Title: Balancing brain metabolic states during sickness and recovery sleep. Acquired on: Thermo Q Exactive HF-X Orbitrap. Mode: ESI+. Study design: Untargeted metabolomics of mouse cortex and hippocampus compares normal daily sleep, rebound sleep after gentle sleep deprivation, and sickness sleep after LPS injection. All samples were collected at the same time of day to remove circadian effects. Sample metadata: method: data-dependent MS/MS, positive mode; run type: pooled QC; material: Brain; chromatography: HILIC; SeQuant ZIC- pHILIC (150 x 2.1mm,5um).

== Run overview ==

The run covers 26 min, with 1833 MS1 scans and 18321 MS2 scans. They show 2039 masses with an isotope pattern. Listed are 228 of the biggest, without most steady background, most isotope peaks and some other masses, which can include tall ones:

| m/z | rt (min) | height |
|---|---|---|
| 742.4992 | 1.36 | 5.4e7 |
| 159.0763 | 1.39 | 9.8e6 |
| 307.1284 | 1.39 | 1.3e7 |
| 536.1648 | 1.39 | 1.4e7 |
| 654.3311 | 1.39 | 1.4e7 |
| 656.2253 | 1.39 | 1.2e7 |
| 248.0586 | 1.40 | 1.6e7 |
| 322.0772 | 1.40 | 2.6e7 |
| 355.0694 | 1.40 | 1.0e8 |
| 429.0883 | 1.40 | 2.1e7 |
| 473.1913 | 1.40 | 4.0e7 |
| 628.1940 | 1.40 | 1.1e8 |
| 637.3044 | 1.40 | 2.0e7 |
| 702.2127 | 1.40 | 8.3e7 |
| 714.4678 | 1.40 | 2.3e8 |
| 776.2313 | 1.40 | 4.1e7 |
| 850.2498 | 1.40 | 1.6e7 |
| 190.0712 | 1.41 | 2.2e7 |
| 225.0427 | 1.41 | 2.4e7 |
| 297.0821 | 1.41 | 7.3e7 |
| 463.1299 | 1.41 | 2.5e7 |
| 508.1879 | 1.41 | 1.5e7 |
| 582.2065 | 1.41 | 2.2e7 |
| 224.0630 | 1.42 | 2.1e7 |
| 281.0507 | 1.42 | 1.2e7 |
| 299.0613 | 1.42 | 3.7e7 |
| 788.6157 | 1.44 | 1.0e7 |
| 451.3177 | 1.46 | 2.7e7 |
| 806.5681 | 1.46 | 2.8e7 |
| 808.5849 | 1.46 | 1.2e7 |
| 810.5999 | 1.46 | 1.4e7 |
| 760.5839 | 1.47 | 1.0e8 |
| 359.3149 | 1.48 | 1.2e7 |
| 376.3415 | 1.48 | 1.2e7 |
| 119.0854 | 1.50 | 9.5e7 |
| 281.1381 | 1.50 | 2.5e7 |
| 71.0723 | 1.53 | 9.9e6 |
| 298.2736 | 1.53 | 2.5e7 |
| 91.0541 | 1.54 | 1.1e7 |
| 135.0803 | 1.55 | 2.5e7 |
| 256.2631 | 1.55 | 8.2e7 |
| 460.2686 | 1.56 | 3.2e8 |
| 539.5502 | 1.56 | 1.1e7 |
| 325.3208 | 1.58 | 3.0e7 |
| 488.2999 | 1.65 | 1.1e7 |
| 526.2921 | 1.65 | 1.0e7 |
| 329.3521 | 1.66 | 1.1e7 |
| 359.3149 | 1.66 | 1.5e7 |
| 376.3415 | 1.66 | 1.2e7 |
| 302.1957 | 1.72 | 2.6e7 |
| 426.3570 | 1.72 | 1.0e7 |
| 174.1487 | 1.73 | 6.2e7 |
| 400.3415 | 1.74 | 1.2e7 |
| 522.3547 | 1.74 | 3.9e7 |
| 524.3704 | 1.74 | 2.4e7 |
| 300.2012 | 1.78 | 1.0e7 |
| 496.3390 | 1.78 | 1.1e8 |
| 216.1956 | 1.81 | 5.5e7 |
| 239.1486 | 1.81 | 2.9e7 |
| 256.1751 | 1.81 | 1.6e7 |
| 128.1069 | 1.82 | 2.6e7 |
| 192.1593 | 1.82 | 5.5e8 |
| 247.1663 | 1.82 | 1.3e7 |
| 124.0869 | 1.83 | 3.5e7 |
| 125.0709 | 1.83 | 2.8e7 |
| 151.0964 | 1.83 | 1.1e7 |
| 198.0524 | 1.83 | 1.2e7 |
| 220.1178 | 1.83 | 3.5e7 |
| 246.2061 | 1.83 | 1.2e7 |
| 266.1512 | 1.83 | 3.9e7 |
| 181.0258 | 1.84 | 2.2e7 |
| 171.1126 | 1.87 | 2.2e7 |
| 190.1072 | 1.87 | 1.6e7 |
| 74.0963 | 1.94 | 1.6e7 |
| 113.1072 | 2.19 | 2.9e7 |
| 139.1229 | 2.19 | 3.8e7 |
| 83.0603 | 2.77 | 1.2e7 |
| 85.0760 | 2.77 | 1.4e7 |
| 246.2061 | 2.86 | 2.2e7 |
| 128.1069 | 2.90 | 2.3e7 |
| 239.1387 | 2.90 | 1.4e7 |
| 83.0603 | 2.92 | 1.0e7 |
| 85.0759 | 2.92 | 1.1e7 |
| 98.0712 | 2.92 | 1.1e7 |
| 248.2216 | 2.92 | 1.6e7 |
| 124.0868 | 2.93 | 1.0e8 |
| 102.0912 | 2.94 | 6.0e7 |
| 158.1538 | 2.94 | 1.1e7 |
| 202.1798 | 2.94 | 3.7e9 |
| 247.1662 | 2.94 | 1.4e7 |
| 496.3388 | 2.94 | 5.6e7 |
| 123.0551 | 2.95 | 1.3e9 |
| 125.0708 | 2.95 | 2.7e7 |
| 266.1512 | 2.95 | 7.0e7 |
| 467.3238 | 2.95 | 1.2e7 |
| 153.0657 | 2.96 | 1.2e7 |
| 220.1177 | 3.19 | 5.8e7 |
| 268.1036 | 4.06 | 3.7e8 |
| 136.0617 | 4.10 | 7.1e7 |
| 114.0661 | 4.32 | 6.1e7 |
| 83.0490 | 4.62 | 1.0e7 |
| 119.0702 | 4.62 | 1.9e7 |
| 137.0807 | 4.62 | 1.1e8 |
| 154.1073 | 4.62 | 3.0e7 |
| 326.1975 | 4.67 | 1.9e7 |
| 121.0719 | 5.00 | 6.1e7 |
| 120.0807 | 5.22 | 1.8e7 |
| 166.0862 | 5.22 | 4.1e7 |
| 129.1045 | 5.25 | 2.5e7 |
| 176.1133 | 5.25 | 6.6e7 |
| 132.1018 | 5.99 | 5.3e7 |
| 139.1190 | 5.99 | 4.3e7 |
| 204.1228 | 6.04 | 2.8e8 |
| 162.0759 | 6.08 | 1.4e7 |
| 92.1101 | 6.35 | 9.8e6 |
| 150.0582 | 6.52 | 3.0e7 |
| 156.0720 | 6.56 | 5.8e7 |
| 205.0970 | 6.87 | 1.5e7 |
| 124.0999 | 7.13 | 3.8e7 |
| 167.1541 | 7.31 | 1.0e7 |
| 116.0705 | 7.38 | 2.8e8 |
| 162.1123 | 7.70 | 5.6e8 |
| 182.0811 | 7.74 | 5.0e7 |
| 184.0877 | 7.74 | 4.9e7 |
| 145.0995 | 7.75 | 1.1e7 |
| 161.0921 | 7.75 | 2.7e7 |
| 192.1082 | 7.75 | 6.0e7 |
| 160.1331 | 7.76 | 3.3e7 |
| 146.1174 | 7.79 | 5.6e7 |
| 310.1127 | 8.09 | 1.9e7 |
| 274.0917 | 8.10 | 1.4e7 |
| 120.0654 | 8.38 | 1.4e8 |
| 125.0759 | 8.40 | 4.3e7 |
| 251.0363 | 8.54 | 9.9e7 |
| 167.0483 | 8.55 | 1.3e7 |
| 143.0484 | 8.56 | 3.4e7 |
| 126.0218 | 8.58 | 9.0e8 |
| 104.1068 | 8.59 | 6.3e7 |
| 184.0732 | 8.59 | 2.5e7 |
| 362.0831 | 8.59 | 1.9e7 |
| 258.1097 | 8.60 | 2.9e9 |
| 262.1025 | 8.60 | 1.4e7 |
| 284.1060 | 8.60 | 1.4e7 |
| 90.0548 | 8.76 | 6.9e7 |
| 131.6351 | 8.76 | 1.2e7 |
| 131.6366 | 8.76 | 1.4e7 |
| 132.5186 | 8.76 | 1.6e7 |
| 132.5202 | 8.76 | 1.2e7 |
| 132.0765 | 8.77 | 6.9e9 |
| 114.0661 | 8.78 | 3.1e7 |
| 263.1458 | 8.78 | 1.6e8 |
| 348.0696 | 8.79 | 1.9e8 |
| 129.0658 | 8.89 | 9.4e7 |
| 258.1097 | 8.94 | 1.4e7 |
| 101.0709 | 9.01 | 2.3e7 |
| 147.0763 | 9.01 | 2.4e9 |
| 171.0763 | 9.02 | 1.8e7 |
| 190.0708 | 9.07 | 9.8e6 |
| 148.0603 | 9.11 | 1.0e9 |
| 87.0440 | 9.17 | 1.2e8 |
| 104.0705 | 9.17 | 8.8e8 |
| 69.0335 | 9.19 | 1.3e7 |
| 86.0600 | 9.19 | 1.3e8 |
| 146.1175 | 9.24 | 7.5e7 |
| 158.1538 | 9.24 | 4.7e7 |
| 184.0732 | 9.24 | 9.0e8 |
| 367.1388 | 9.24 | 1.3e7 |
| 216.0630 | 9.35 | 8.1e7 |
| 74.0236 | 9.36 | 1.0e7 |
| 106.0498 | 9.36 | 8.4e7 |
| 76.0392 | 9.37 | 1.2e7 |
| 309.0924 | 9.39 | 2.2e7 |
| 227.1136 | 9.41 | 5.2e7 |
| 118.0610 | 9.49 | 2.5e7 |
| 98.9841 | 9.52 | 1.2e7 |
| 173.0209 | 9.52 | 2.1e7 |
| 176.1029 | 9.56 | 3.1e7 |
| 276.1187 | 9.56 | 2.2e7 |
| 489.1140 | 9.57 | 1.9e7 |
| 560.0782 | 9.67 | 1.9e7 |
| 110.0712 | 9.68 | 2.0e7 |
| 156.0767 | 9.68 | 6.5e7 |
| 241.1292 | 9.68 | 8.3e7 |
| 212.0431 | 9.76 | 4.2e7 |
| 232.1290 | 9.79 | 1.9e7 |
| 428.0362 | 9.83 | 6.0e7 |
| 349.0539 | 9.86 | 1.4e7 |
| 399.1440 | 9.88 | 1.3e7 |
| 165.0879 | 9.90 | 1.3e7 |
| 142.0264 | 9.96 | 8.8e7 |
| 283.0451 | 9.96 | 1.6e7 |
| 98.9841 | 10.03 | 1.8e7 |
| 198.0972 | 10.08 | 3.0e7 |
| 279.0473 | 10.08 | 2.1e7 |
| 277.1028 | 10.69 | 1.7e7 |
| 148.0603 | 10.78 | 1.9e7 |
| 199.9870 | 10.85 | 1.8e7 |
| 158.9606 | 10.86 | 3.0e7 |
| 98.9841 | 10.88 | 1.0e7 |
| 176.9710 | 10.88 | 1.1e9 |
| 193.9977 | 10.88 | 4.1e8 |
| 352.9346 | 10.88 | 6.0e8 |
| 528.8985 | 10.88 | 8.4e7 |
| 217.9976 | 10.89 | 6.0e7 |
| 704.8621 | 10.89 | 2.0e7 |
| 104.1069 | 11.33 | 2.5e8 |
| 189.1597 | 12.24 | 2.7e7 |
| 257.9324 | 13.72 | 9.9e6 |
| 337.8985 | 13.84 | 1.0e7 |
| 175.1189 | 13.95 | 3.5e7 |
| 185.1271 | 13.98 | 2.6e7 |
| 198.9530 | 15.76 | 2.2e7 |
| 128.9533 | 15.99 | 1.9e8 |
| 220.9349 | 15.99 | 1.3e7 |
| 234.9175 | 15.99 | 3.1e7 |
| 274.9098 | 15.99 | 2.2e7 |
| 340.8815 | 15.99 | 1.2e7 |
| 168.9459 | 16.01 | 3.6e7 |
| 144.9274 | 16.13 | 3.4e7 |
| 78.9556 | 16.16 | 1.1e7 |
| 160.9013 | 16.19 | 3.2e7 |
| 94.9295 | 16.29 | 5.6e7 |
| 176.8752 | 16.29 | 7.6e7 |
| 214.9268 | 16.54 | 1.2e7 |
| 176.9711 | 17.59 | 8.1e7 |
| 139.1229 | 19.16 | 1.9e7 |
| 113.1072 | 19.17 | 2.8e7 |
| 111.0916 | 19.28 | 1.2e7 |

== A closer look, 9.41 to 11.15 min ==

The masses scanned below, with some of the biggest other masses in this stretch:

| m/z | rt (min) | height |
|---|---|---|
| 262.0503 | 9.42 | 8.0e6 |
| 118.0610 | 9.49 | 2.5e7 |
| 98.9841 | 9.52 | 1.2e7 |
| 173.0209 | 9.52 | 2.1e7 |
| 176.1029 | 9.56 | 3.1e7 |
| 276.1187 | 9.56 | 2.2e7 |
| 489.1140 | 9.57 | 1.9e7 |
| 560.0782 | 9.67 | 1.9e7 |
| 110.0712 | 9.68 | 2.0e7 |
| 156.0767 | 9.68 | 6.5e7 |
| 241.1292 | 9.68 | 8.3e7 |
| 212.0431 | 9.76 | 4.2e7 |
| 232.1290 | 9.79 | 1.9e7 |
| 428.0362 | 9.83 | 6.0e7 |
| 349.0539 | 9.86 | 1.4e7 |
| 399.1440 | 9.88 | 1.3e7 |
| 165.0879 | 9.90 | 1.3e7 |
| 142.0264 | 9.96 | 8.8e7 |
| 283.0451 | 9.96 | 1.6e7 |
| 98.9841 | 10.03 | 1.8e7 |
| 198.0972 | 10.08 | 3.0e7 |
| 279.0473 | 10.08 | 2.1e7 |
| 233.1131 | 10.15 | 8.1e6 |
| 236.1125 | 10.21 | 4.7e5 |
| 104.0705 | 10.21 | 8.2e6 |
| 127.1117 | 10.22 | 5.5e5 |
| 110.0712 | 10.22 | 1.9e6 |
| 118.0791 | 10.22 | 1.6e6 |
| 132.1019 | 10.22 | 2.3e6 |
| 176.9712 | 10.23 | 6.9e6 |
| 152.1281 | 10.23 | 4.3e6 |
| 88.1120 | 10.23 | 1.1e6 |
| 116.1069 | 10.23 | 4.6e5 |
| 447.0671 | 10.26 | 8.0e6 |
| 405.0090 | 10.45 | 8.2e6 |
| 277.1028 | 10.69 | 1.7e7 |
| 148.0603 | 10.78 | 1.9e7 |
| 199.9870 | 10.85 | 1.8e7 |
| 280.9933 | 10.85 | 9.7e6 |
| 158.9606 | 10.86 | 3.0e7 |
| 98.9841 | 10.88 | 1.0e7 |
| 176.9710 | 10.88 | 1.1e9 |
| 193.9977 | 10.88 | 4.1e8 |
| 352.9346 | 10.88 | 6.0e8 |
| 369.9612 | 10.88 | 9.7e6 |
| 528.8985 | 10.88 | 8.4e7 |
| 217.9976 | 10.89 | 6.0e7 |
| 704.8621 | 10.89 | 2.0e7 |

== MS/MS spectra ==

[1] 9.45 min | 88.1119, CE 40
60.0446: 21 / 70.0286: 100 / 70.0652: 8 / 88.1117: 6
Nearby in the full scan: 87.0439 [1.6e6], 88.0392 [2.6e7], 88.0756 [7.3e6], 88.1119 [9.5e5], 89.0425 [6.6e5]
Tentative composition C5H14N+. The spectrum may be mixed.

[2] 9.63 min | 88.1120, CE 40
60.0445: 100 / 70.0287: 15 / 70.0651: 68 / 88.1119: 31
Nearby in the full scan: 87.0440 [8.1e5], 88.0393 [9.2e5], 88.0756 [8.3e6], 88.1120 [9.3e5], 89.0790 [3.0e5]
Composition C5H14N+; not identified further. The spectrum may be mixed.

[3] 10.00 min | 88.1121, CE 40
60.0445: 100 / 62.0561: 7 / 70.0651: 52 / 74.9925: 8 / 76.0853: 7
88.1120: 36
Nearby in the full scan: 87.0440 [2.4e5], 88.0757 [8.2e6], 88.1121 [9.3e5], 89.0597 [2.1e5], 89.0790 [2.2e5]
Composition C5H14N+; not identified further. The spectrum may be mixed.

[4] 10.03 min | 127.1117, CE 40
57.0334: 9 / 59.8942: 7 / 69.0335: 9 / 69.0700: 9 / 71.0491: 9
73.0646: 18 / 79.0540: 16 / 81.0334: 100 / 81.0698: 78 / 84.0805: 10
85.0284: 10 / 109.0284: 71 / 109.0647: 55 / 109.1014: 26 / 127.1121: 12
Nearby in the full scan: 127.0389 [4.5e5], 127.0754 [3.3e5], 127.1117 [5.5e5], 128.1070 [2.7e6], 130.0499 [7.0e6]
Mass differences fit C2H6O to 81.0698. Fragments with one fitting formula: 109.1014 C8H13+, 84.0805 C5H10N+, 81.0698 C6H9+, 73.0646 C4H9O+, 71.0491 C4H7O+, 69.0700 C5H9+, 69.0335 C4H5O+, 57.0334 C3H5O+. The spectrum may be mixed.

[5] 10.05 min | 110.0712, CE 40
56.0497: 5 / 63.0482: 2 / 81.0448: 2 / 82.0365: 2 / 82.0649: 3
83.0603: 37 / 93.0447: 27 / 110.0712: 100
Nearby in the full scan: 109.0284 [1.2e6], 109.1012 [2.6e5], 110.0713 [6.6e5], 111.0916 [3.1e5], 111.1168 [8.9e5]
Composition C5H8N3+; not identified further. Possibly formed in the source.
Peak formulas, by exact mass: m/z 56.0497 C3H6N+ (loss of C2H2N2); m/z 81.0448 C4H5N2+ (loss of CH3N); m/z 83.0603 C4H7N2+ (loss of HCN); m/z 93.0447 C5H5N2+ (loss of NH3); m/z 110.0712 C5H8N3+ precursor

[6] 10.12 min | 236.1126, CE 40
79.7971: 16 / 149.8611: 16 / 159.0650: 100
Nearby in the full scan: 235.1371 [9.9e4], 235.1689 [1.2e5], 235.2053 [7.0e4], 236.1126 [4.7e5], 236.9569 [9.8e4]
Composition C9H18NO6+; not identified further. A better scan would help confirm this.
Peak formulas, by exact mass: m/z 159.0650 C7H11O4+ (loss of C2H7NO2)
Chance of each structure for C9H14O6 [M+NH4]+: 0.43 triacetin, CC(=O)OCC(COC(C)=O)OC(C)=O; 0.57 something else

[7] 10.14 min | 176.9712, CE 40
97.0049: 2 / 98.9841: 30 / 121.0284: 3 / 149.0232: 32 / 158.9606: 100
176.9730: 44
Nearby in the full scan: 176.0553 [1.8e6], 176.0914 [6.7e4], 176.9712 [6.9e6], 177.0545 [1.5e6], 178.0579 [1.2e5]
Tentatively Medronic acid, O=P(O)(O)CP(=O)(O)O or a related isomer (CH6O6P2, [M+H]+). Class: Organic phosphonic acids and derivatives.
Peak formulas, by exact mass: m/z 158.9606 CH5O5P2+ (loss of H2O); m/z 176.9730 CH7O6P2+ precursor
Chance of each structure for CH6O6P2 [M+H]+: 0.48 Medronic acid, O=P(O)(O)CP(=O)(O)O; 0.52 something else

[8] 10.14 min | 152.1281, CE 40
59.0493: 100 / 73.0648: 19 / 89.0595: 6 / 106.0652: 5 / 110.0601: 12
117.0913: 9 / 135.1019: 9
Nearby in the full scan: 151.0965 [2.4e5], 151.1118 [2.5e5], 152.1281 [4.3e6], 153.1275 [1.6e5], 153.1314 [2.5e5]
Likely formula C6H14O3 ([M+NH4]+, ion C6H18NO3+).
Peak formulas, by exact mass: m/z 59.0493 C3H7O+; m/z 73.0648 C4H9O+; m/z 89.0595 C4H9O2+; m/z 117.0913 C6H13O2+ (loss of H2O + NH3); m/z 135.1019 C6H15O3+ (loss of NH3)

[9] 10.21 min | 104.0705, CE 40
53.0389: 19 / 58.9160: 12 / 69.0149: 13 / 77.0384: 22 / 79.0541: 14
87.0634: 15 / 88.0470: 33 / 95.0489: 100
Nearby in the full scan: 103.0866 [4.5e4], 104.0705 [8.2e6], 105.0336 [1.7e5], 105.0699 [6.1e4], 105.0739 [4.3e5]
Tentative composition C4H10NO2+. Much of the strong signal is not assigned to this ion.

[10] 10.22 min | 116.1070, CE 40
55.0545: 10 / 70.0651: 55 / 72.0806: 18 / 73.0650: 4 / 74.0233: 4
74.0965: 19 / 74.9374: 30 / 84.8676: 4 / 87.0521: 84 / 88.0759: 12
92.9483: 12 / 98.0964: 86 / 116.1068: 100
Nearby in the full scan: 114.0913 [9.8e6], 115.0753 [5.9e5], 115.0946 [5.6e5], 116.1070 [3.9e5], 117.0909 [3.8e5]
Composition C6H14NO+; not identified further.
Peak formulas, by exact mass: m/z 55.0545 C4H7+ (loss of C2H7NO); m/z 70.0651 C4H8N+ (loss of C2H6O); m/z 72.0806 C4H10N+ (loss of C2H4O); m/z 73.0650 C4H9O+ (loss of C2H5N); m/z 74.0965 C4H12N+ (loss of C2H2O); m/z 88.0759 C4H10NO+ (loss of C2H4); m/z 98.0964 C6H12N+ (loss of H2O); m/z 116.1068 C6H14NO+ precursor

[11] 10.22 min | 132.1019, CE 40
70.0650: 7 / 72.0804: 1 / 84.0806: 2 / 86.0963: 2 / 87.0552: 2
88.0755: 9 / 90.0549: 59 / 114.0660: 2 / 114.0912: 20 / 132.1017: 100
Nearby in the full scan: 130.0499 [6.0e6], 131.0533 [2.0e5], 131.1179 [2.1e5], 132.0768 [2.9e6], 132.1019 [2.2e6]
Likely 4-(2-Hydroxyethyl)morpholine, OCCN1CCOCC1 or a close isomer (C6H13NO2, [M+H]+). A better scan would help confirm this. The spectrum may be mixed.
Peak formulas, by exact mass: m/z 70.0650 C4H8N+ (loss of C2H6O2); m/z 88.0755 C4H10NO+ (loss of C2H4O); m/z 90.0549 C3H8NO2+ (loss of C3H6); m/z 114.0912 C6H12NO+ (loss of H2O); m/z 132.1017 C6H14NO2+ precursor

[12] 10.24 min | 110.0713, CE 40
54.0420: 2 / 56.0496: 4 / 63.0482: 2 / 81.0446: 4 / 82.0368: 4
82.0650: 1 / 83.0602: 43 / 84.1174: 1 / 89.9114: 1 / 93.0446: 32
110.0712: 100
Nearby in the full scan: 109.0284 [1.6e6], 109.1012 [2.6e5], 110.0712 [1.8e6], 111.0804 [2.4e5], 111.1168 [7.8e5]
Composition C5H8N3+; not identified further. Possibly formed in the source.
Peak formulas, by exact mass: m/z 56.0496 C3H6N+ (loss of C2H2N2); m/z 81.0446 C4H5N2+ (loss of CH3N); m/z 83.0602 C4H7N2+ (loss of HCN); m/z 93.0446 C5H5N2+ (loss of NH3); m/z 110.0712 C5H8N3+ precursor

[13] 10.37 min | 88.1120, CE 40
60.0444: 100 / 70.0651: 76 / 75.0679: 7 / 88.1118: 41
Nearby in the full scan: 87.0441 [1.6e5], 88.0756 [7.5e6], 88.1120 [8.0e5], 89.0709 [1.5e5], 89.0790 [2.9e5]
Composition C5H14N+; not identified further. The spectrum may be mixed.

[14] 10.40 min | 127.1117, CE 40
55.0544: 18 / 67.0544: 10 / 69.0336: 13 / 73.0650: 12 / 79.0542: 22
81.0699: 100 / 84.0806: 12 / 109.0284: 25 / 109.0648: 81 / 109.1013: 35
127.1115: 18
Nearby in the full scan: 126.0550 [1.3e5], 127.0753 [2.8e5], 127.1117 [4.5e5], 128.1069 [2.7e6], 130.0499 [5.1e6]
Mass differences fit H2O to 109.1013, C2H6O to 81.0699. Fragments with one fitting formula: 109.1013 C8H13+, 84.0806 C5H10N+, 81.0699 C6H9+, 73.0650 C4H9O+, 69.0336 C4H5O+, 67.0544 C5H7+, 55.0544 C4H7+. The spectrum may be mixed.

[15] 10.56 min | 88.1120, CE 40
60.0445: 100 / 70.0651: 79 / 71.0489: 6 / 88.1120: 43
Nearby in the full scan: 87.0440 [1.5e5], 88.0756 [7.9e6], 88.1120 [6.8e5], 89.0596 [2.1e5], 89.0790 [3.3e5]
Composition C5H14N+; not identified further. The spectrum may be mixed.

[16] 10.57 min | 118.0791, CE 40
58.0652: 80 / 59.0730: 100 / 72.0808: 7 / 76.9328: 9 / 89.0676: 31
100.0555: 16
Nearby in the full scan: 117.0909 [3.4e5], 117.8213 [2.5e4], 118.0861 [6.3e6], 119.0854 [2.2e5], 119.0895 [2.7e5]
Unknown. The spectrum may be mixed.

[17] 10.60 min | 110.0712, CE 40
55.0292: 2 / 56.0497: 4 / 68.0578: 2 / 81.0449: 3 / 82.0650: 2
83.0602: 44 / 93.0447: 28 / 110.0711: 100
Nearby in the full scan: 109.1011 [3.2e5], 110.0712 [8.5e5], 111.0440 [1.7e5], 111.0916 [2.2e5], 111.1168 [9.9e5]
Composition C5H8N3+; not identified further.
Peak formulas, by exact mass: m/z 55.0292 C2H3N2+ (loss of C3H5N); m/z 56.0497 C3H6N+ (loss of C2H2N2); m/z 81.0449 C4H5N2+ (loss of CH3N); m/z 83.0602 C4H7N2+ (loss of HCN); m/z 93.0447 C5H5N2+ (loss of NH3); m/z 110.0711 C5H8N3+ precursor

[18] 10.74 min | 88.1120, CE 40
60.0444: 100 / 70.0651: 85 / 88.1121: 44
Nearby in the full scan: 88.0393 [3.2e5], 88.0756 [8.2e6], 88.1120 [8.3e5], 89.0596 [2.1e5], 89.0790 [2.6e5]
Tentative composition C5H14N+. A better scan would help confirm this. The spectrum may be mixed.

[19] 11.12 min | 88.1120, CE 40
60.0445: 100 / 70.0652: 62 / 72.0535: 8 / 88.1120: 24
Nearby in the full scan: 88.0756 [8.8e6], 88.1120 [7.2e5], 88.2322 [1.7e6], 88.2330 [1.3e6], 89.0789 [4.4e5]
Composition C5H14N+; not identified further. The spectrum may be mixed.

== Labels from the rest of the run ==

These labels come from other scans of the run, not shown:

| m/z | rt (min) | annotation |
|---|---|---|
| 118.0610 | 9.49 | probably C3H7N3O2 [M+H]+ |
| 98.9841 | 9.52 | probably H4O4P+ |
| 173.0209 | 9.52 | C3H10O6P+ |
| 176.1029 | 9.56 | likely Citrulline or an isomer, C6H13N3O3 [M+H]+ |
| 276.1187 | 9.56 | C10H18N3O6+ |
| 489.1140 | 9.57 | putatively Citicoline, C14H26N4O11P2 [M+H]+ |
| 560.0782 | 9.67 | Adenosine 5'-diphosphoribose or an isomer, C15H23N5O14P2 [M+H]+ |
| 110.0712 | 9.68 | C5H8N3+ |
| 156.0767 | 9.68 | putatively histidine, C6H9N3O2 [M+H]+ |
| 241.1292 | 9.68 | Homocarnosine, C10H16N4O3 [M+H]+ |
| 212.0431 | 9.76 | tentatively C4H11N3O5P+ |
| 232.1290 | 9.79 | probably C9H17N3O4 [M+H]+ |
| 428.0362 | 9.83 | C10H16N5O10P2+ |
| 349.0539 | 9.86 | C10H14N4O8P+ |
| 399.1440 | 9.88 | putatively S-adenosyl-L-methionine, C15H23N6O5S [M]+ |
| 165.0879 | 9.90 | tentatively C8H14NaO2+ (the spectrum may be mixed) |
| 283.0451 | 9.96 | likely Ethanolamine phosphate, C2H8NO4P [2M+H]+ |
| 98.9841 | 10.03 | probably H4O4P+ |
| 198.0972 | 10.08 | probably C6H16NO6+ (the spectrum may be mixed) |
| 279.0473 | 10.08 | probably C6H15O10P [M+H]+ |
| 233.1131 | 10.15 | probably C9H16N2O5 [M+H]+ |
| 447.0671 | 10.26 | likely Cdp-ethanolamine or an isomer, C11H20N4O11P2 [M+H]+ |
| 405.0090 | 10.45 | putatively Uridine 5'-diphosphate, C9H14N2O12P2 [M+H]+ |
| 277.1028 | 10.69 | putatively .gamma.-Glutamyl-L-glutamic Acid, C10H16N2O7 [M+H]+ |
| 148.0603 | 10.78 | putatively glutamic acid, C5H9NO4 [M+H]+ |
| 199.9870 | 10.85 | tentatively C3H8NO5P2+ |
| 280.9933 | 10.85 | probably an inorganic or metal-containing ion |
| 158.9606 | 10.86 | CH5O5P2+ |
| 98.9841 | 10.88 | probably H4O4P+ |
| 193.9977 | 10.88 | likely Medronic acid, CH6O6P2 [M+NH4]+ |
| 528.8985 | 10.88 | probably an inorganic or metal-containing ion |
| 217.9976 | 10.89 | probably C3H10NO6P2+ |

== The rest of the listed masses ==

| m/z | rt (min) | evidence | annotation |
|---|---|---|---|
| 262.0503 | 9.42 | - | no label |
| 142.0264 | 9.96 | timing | probably [M+H]+ of the molecule that gives 283.0451 (likely Ethanolamine phosphate) |
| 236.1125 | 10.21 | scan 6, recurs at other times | probably C9H18NO6+ (perhaps background, or a peak's tail) |
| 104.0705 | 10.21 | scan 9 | tentatively C4H10NO2+ (the spectrum may be mixed) |
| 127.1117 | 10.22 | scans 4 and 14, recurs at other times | no label (perhaps background, or a peak's tail) |
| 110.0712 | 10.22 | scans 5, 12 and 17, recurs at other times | C5H8N3+ (perhaps background, or a peak's tail) |
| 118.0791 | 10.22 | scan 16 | no label |
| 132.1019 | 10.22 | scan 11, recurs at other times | likely 4-(2-Hydroxyethyl)morpholine or an isomer, C6H13NO2 [M+H]+ (the spectrum may be mixed), usually a lab contaminant (perhaps background, or a peak's tail) |
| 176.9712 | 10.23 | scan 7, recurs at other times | tentatively Medronic acid or an isomer, CH6O6P2 [M+H]+ (perhaps background, or a peak's tail) |
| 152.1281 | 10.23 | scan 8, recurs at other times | probably C6H14O3 [M+NH4]+ (perhaps background, or a peak's tail) |
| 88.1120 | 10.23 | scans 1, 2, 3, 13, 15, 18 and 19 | tentatively C5H14N+ (the spectrum may be mixed) |
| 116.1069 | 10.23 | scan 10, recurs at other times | C6H14NO+ (perhaps background, or a peak's tail) |
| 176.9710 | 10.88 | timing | probably [M+H]+ of the molecule that gives 193.9977 (likely Medronic acid) |
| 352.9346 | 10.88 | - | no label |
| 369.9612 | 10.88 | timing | probably [2M+NH4]+ of the molecule that gives 193.9977 (likely Medronic acid) |
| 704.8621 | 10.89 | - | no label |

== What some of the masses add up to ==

- At 9.96 min, 2 masses probably come from one molecule, likely Ethanolamine phosphate (C2H8NO4P): 283.0451 [2M+H]+ and 142.0264 [M+H]+.
- At 10.88 min, 3 masses probably come from one molecule, likely Medronic acid (CH6O6P2): 193.9977 [M+NH4]+, 176.9710 [M+H]+ and 369.9612 [2M+NH4]+.